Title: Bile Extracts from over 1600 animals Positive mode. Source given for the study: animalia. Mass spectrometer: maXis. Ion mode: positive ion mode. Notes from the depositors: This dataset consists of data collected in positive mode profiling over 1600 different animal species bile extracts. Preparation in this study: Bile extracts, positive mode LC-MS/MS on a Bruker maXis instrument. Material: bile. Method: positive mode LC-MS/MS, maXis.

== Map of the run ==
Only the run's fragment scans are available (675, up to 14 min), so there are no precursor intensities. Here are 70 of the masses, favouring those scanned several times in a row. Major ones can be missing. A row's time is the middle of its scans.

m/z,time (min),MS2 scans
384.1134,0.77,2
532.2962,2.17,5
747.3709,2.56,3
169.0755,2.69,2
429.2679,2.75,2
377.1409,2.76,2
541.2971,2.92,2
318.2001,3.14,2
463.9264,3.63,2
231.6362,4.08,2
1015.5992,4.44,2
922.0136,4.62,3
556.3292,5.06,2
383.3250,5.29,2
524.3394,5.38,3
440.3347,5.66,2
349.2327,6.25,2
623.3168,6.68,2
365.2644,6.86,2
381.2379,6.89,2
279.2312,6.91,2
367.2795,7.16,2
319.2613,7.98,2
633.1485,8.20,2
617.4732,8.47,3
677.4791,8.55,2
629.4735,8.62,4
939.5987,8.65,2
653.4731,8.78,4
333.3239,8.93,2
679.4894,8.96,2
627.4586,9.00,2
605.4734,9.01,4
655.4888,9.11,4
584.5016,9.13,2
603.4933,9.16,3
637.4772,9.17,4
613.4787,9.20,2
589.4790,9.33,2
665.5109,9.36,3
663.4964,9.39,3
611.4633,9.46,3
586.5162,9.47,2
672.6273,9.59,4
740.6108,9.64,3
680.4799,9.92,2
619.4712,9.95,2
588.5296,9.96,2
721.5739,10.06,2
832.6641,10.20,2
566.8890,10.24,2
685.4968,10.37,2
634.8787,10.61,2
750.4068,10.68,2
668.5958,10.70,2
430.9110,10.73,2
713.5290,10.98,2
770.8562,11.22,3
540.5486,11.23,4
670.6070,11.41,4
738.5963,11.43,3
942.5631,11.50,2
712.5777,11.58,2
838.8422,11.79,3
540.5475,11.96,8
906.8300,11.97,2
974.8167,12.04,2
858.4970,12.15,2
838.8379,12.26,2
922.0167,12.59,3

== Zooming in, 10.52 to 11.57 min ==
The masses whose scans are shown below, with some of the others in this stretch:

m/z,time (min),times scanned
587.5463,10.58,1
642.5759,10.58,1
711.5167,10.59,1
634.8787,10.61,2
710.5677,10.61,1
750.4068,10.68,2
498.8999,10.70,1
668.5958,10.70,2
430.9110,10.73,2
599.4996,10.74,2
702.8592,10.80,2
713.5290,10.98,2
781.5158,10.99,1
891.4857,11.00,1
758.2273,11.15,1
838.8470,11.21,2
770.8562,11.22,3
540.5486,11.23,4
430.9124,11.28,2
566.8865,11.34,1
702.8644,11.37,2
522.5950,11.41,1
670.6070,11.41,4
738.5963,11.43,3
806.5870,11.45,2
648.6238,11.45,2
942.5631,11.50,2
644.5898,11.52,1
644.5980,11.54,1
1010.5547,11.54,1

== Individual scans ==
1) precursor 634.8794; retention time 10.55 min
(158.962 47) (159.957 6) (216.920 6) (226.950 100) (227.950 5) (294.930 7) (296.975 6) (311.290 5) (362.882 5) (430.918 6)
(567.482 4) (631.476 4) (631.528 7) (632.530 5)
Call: Likely salt cluster ion.

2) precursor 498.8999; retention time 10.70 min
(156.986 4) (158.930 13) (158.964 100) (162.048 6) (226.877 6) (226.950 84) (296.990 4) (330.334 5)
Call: Likely salt cluster ion.

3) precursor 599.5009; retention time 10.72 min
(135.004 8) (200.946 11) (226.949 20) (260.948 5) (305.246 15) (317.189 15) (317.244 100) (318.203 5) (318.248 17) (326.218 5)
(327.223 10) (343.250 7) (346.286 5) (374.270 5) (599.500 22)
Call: C37H68NaO4+; most likely C37H68O4 as [M+Na]+. No structure assigned.
Peak assignments:
  599.500: precursor
  135.004: C5H4NaO3+
Possible structures for C37H68O4 [M+Na]+ (probability):
  8-[(Z)-octadec-9-enoyl]oxynonadec-9-enoic acid, CCCCCCCCC=CCCCCCCCC(=O)OC(C=CCCCCCCCCC)CCCCCCC(=O)O (0.19)
  methyl (Z,12R)-12-[(Z)-octadec-9-enoyl]oxyoctadec-9-enoate, CCCCCCCCC=CCCCCCCCC(=O)OC(CC=CCCCCCCCC(=O)OC)CCCCCC (0.09)
  9-[(9Z,12Z)-nonadeca-9,12-dienoyl]oxyoctadecanoic acid, CCCCCCC=CCC=CCCCCCCCC(=O)OC(CCCCCCCCC)CCCCCCCC(=O)O (0.05)
  none of these (0.67)

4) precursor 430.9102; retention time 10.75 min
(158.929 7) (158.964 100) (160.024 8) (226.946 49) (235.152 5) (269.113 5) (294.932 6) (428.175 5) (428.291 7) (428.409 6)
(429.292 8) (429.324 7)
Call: Likely salt cluster ion.

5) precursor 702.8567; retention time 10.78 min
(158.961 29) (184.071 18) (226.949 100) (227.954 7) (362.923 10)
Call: Reads as salt cluster ion (C7H14O21P2Na9+).

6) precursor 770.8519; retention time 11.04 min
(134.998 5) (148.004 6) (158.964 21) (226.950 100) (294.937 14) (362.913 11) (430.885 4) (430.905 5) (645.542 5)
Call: Likely salt cluster ion.

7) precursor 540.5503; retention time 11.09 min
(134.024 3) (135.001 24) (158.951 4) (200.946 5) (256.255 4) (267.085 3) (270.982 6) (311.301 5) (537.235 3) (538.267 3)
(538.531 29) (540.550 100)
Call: Likely inorganic or metal-containing ion. This scan alone may not settle the call.

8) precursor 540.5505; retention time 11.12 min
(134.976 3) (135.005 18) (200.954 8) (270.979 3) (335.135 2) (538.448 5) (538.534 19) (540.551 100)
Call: Likely inorganic or metal-containing ion.

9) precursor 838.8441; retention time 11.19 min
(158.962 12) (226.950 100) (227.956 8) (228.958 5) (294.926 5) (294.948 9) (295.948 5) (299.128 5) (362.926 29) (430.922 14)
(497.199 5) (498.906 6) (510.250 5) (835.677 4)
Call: Likely salt cluster ion.

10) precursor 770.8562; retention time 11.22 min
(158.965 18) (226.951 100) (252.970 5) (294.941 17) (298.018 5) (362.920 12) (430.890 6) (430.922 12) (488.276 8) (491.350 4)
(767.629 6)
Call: Likely salt cluster ion.

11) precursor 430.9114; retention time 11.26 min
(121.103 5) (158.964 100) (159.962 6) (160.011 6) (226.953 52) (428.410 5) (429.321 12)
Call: Likely salt cluster ion.

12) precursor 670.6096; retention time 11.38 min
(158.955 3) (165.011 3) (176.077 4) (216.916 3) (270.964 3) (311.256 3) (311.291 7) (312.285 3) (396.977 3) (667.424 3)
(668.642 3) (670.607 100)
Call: The ion is C42H81NNaO3+. This ion alone may not settle the call.

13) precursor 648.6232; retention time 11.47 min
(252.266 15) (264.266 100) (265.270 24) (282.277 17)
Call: [M+H]+ of Cer 18:1;O2/24:1, C42H81NO3 (rule-based lipid annotation).
Peak assignments:
  282.277: C18H36NO+
  264.266: C18H34N+
  252.266: C17H34N+

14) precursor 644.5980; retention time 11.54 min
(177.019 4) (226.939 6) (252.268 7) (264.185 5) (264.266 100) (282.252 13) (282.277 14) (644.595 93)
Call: Tentative composition C40H79NNaO3+. This ion alone may not settle the call.
Peak assignments:
  644.595: precursor
  282.277: C18H36NO+
  252.268: C17H34N+

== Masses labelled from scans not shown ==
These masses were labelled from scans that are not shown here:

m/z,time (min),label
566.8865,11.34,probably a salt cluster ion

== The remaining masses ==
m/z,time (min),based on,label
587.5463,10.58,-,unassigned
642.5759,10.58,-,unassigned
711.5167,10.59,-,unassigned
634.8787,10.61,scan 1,probably a salt cluster ion
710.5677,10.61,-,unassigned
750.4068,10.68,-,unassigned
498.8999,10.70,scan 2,probably a salt cluster ion
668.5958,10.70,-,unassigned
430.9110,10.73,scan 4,probably a salt cluster ion
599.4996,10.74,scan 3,probably C37H68O4 [M+Na]+
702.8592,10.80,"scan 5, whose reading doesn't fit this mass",unassigned
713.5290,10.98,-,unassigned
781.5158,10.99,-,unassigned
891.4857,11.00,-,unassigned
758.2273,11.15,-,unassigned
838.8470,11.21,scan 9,probably a salt cluster ion
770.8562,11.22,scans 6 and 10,probably a salt cluster ion
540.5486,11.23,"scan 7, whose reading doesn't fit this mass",unassigned
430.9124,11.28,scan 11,probably a salt cluster ion
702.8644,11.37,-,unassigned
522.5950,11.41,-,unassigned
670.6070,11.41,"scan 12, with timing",probably [M+Na]+ of the molecule that gives 648.6238 (Cer 18:1;O2/24:1)
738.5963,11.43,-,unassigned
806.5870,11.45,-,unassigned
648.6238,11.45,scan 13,"Cer 18:1;O2/24:1, C42H81NO3 [M+H]+"
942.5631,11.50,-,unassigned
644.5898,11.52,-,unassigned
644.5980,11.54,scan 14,tentatively C40H79NNaO3+
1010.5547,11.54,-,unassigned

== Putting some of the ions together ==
- At 11.45 min, 2 masses probably come from one molecule, Cer 18:1;O2/24:1 (C42H81NO3): 648.6238 [M+H]+ and 670.6070 [M+Na]+.